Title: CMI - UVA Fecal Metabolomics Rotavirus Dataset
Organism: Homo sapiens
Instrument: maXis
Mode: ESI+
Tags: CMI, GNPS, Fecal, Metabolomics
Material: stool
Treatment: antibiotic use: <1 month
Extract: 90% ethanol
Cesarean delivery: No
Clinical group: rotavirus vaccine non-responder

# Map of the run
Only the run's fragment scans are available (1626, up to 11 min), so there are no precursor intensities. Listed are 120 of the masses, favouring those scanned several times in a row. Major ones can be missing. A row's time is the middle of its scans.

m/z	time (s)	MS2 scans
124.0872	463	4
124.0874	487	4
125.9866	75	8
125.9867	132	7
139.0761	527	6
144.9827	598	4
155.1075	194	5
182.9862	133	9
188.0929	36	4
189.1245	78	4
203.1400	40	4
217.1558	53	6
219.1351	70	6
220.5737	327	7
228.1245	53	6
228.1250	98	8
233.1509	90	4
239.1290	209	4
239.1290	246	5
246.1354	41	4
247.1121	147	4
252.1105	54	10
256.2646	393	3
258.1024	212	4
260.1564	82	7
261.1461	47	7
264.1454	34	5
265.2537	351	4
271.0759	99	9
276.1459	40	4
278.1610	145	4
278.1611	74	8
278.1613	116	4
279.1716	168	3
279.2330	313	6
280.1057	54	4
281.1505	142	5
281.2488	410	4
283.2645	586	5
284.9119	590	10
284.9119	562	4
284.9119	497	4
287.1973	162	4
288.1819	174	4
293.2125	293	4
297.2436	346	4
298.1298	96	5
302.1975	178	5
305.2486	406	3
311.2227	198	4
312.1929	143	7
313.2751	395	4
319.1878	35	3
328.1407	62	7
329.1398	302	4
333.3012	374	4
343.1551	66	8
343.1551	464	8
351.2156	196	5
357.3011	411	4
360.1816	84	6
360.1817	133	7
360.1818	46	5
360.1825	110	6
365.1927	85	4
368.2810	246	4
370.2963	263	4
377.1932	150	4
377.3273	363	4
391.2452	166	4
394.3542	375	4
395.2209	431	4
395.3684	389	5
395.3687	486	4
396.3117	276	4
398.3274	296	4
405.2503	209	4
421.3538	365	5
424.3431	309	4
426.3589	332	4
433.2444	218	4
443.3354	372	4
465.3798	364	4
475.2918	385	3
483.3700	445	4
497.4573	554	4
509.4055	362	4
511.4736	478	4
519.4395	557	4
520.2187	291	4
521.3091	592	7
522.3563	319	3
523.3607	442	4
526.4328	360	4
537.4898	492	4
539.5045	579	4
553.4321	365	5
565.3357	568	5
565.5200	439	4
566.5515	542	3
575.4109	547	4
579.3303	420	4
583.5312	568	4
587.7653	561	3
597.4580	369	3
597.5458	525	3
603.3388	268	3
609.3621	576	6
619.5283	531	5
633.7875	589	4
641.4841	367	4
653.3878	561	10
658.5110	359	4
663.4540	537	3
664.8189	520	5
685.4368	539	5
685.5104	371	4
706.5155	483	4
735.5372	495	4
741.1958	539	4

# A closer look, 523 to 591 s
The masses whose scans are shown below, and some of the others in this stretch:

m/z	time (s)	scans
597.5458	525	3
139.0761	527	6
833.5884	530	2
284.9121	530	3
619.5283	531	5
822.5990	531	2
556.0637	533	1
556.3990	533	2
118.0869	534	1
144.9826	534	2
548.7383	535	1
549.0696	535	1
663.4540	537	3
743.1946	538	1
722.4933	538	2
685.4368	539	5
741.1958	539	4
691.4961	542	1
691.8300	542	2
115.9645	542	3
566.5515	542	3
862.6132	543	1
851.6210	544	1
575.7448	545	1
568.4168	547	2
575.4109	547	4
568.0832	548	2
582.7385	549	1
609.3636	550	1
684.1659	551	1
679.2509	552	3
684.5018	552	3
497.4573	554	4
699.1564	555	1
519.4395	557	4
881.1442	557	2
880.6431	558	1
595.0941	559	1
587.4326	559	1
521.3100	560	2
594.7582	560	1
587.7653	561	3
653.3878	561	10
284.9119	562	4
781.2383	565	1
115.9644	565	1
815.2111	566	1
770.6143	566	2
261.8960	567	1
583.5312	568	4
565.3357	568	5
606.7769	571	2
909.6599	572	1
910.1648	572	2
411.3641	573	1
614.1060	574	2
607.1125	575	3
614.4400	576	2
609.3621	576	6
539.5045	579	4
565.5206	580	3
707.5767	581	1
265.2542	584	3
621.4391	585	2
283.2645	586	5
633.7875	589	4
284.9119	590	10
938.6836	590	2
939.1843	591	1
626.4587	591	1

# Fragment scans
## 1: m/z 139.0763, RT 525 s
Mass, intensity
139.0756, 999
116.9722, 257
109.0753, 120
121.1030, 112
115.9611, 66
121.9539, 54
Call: Ion formula probably C8H11O2+.

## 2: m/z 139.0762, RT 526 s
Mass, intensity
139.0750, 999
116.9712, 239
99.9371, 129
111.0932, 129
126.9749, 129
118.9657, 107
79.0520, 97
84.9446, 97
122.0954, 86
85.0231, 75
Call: Ion C8H11O2+, likely [M+H]+ of C8H10O2; structure open.

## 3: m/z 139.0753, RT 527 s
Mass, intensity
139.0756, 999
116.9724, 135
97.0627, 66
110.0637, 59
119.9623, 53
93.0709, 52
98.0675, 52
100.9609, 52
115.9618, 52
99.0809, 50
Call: Ion formula probably C8H11O2+. This scan alone may not settle the call.

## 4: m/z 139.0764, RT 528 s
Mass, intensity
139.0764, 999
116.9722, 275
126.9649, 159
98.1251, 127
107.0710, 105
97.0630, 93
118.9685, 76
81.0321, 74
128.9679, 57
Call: The ion is C8H11O2+. This scan alone may not settle the call.

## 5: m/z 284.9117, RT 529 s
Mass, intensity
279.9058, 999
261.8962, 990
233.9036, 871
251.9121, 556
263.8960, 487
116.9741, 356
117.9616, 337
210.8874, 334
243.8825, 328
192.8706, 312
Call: Likely inorganic or metal-containing ion.

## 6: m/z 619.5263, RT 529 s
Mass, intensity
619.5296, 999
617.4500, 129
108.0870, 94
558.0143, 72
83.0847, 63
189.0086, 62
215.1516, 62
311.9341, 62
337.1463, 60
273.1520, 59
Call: Ion formula probably C37H72NaO5+. This ion alone may not settle the call.

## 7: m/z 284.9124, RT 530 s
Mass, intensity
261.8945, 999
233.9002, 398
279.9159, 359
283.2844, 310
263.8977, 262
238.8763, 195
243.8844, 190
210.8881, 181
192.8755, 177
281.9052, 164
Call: Likely inorganic or metal-containing ion.

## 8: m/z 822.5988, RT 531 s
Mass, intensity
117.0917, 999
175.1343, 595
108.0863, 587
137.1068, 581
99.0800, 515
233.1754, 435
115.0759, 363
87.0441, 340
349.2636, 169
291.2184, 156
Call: Fragments with one fitting formula: 137.1068 C8H13N2+, 117.0917 C6H13O2+, 115.0759 C6H11O2+, 87.0441 C4H7O2+.

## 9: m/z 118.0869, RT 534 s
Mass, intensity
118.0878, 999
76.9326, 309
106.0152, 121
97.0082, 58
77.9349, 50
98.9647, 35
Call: The ion is C5H12NO2+.

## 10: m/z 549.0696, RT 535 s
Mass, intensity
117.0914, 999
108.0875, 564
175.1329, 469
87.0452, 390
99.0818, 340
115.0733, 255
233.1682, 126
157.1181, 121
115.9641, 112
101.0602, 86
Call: Fragments with one fitting formula: 101.0602 C5H9O2+, 87.0452 C4H7O2+.

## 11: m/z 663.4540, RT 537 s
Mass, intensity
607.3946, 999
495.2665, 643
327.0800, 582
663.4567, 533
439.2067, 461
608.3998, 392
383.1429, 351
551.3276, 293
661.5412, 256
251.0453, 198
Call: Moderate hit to Tris(2,4-di-tert-butylphenyl)phosphate, CC(C)(C)c1ccc(OP(=O)(Oc2ccc(C(C)(C)C)cc2C(C)(C)C)Oc2ccc(C(C)(C)C)cc2C(C)(C)C)c(C(C)(C)C)c1; C42H63O4P as [M+H]+. The formula is firmer than the structure.
Peaks:
383.1429 C22H24O4P+
439.2067 C26H32O4P+
495.2665 C30H40O4P+
551.3276 C34H48O4P+
607.3946 C38H56O4P+ (loss of C4H8)
663.4567 C42H64O4P+ (precursor)

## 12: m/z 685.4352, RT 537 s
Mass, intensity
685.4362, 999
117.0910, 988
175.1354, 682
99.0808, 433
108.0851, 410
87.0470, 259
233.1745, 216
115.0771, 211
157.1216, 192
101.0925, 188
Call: Appears at about the same time as scan 11, and the two masses fit one molecule, C42H63O4P, as [M+H]+ there and [M+Na]+ here. That would make the ion C42H63NaO4P+.

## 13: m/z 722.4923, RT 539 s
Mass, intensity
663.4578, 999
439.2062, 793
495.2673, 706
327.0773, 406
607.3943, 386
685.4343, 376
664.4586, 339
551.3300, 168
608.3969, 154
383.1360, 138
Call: Ion formula probably C44H69NO5P+.
Peaks:
327.0773 C18H16O4P+
439.2062 C26H32O4P+
495.2673 C30H40O4P+
551.3300 C34H48O4P+
607.3943 C38H56O4P+
663.4578 C42H64O4P+ (loss of C2H5NO)

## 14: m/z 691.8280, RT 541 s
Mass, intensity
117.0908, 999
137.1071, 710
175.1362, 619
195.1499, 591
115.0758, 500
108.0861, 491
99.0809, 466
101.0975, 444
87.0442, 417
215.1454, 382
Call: Fragments with one fitting formula: 137.1071 C8H13N2+, 115.0758 C6H11O2+, 99.0809 C6H11O+, 87.0442 C4H7O2+.

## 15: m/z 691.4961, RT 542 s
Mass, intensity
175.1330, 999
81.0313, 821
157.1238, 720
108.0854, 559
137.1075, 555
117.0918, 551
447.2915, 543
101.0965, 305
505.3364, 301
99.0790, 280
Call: Fragments with one fitting formula: 137.1075 C8H13N2+, 117.0918 C6H13O2+, 101.0965 C6H13O+.

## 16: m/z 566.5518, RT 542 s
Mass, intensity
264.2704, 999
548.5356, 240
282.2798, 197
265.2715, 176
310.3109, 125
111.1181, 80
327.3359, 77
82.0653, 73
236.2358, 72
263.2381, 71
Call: [M+H]+ of Cer 18:1;O2/18:0, C36H71NO3 (rule-based lipid annotation).
Peaks:
82.0653 C5H8N+
111.1181 C8H15+
263.2381 C18H31O+
264.2704 C18H34N+
282.2798 C18H36NO+
310.3109 C20H40NO+

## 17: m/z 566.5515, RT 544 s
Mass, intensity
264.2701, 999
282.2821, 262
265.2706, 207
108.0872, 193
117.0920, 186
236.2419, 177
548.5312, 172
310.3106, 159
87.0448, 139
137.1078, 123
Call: Level 3: Cer 18:1;O2/18:0 | C36H71NO3 | [M+H]+.
Peaks:
87.0448 C4H7O2+
117.0920 C6H13O2+
264.2701 C18H34N+
310.3106 C20H40NO+

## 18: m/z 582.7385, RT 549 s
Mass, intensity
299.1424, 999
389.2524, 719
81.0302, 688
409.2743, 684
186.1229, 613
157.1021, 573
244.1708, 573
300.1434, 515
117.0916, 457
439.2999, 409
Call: Fragments with one fitting formula: 157.1021 C12H13+, 117.0916 C6H13O2+.

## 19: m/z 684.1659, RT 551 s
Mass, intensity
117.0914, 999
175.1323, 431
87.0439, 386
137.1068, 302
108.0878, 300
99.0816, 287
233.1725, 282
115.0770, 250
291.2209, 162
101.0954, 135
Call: Fragments with one fitting formula: 137.1068 C8H13N2+, 117.0914 C6H13O2+, 99.0816 C6H11O+, 87.0439 C4H7O2+.

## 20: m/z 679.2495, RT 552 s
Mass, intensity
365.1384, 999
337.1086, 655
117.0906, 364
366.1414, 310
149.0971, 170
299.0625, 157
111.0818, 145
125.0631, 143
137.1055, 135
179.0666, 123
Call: Fragments with one fitting formula: 149.0971 C10H13O+.

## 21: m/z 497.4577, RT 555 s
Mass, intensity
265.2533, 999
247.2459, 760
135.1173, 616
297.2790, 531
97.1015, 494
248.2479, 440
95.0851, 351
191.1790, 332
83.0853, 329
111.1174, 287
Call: The ion is C31H61O4+. Class: Fatty Acyls.
Peaks:
83.0853 C6H11+
95.0851 C7H11+
97.1015 C7H13+
111.1174 C8H15+
135.1173 C10H15+
191.1790 C14H23+
265.2533 C18H33O+
297.2790 C19H37O2+

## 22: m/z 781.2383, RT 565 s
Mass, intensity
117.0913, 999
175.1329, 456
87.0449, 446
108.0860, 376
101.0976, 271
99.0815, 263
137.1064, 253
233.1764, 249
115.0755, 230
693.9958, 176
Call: Fragments with one fitting formula: 99.0815 C6H11O+, 87.0449 C4H7O2+.

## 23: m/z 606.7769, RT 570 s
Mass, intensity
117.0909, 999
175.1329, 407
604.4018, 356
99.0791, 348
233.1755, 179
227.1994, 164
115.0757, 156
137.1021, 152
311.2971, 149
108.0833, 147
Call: No confident match or formula.

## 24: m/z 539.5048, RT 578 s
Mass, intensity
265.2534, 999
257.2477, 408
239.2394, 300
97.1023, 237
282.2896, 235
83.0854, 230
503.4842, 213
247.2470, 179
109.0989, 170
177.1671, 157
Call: The ion is C34H67O4+. Class: Fatty Acyls.
Peaks:
83.0854 C6H11+
97.1023 C7H13+
257.2477 C16H33O2+
265.2534 C18H33O+
503.4842 C34H63O2+ (loss of 2 H2O)

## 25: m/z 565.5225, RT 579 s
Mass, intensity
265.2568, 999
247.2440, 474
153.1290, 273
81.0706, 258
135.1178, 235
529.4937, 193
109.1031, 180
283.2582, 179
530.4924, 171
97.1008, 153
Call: The ion is C36H69O4+. This scan alone may not settle the call.

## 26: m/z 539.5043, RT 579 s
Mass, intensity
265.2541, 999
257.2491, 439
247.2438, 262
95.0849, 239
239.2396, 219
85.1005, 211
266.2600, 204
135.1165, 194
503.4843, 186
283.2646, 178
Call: The ion is C34H67O4+. Class: Fatty Acyls.
Peaks:
85.1005 C6H13+
95.0849 C7H11+
135.1165 C10H15+
247.2438 C18H31+
257.2491 C16H33O2+
265.2541 C18H33O+
283.2646 C18H35O2+
503.4843 C34H63O2+ (loss of 2 H2O)

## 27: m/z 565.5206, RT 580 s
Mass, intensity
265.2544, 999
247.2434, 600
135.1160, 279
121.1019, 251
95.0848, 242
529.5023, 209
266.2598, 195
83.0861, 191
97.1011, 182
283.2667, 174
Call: The ion is C36H69O4+. Class: Fatty Acyls.
Peaks:
83.0861 C6H11+
95.0848 C7H11+
97.1011 C7H13+
121.1019 C9H13+
247.2434 C18H31+
265.2544 C18H33O+
529.5023 C36H65O2+ (loss of 2 H2O)

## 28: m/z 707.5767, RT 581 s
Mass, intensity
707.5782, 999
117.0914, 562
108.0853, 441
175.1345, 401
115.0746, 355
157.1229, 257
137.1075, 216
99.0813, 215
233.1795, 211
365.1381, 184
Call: Fragments with one fitting formula: 157.1229 C9H17O2+, 137.1075 C8H13N2+, 99.0813 C6H11O+.

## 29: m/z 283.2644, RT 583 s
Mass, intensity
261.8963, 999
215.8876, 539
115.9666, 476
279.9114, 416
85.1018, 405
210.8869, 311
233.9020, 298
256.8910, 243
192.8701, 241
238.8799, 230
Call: Ion formula probably C18H35O2+. Some main peaks are unassigned, so the spectrum may be mixed.

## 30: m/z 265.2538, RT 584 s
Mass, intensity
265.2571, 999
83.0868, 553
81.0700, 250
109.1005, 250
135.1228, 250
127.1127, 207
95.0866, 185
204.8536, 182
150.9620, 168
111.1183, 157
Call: Fragments with one fitting formula: 127.1127 C8H15O+, 109.1005 C8H13+, 95.0866 C7H11+, 81.0700 C6H9+.

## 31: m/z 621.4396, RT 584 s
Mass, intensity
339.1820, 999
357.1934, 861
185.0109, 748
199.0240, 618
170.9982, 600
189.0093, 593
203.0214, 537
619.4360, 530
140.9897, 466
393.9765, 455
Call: Unknown.

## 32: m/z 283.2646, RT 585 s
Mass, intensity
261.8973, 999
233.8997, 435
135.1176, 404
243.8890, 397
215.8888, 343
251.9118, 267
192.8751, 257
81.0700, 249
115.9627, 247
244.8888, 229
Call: Ion formula probably C18H35O2+. Some main peaks are unassigned, so the spectrum may be mixed.

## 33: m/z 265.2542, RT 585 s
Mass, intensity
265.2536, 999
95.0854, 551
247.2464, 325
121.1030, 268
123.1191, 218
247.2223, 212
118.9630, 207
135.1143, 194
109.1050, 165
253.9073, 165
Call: The ion is C18H33O+.

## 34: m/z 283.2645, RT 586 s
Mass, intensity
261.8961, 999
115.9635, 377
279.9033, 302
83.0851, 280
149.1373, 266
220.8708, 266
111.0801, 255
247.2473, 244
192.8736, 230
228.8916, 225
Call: The ion is C18H35O2+. Some main peaks are unassigned, so the spectrum may be mixed.

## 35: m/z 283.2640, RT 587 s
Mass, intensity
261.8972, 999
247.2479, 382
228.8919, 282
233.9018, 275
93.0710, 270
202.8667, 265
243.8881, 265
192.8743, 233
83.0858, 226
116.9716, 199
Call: Ion formula probably C18H35O2+. Some main peaks are unassigned, so the spectrum may be mixed.

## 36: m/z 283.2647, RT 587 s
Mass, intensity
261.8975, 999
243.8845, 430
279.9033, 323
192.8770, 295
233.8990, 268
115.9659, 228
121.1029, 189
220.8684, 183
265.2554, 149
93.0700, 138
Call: Ion formula probably C18H35O2+. Some main peaks are unassigned, so the spectrum may be mixed.

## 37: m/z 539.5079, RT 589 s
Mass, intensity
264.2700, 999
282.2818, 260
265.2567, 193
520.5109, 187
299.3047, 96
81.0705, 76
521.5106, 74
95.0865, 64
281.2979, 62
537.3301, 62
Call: Ion formula probably C34H67O4+. This scan alone may not settle the call. Some main peaks are unassigned, so the spectrum may be mixed.

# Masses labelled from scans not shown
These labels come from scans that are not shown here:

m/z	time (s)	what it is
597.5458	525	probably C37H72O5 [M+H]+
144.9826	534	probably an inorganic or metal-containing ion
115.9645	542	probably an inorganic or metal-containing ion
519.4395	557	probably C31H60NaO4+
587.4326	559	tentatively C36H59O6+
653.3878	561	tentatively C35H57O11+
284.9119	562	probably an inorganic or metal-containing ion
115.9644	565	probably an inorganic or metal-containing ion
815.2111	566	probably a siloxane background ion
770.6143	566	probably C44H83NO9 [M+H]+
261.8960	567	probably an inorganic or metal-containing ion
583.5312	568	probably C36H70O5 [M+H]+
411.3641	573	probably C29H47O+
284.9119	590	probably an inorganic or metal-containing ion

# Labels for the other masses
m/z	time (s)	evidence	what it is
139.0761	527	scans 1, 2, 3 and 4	probably C8H10O2 [M+H]+
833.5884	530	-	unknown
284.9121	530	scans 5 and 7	probably an inorganic or metal-containing ion
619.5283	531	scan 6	tentatively C37H72NaO5+
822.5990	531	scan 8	unknown
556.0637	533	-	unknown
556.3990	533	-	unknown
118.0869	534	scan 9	probably C5H12NO2+
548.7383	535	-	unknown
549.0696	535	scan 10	unknown
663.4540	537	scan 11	tentatively Tris(2,4-di-tert-butylphenyl)phosphate or an isomer, C42H63O4P [M+H]+, usually a lab contaminant
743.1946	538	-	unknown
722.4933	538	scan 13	tentatively C44H69NO5P+
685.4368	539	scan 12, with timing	probably [M+Na]+ of the molecule that gives 663.4540 (tentatively Tris(2,4-di-tert-butylphenyl)phosphate or an isomer), usually a lab contaminant
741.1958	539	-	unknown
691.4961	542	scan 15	unknown
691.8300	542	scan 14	unknown
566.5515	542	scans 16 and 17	Cer 18:1;O2/18:0, C36H71NO3 [M+H]+
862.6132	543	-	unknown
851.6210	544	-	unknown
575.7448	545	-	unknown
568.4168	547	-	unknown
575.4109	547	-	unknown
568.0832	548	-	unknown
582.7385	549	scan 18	unknown
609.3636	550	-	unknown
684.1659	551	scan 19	unknown
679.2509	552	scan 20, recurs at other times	unknown (perhaps background, or a peak's tail)
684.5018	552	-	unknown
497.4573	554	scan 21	C31H61O4+
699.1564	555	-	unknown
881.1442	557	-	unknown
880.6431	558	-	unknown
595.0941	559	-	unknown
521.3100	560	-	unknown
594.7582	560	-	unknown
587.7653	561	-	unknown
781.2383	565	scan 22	unknown
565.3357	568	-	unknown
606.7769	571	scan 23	unknown
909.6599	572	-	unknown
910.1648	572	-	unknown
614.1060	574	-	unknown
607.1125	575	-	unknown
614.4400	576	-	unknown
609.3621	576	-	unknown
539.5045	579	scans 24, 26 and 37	C34H67O4+
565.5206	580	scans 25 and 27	probably C36H69O4+
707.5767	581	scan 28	unknown
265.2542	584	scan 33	probably C18H33O+
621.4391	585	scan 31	unknown
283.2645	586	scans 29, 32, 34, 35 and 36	tentatively C18H35O2+ (the spectrum may be mixed)
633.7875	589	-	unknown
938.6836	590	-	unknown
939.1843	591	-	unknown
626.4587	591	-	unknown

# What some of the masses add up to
- At 537 s, 2 masses probably come from one molecule, tentatively Tris(2,4-di-tert-butylphenyl)phosphate or an isomer (C42H63O4P), usually a lab contaminant: 663.4540 [M+H]+ and 685.4368 [M+Na]+.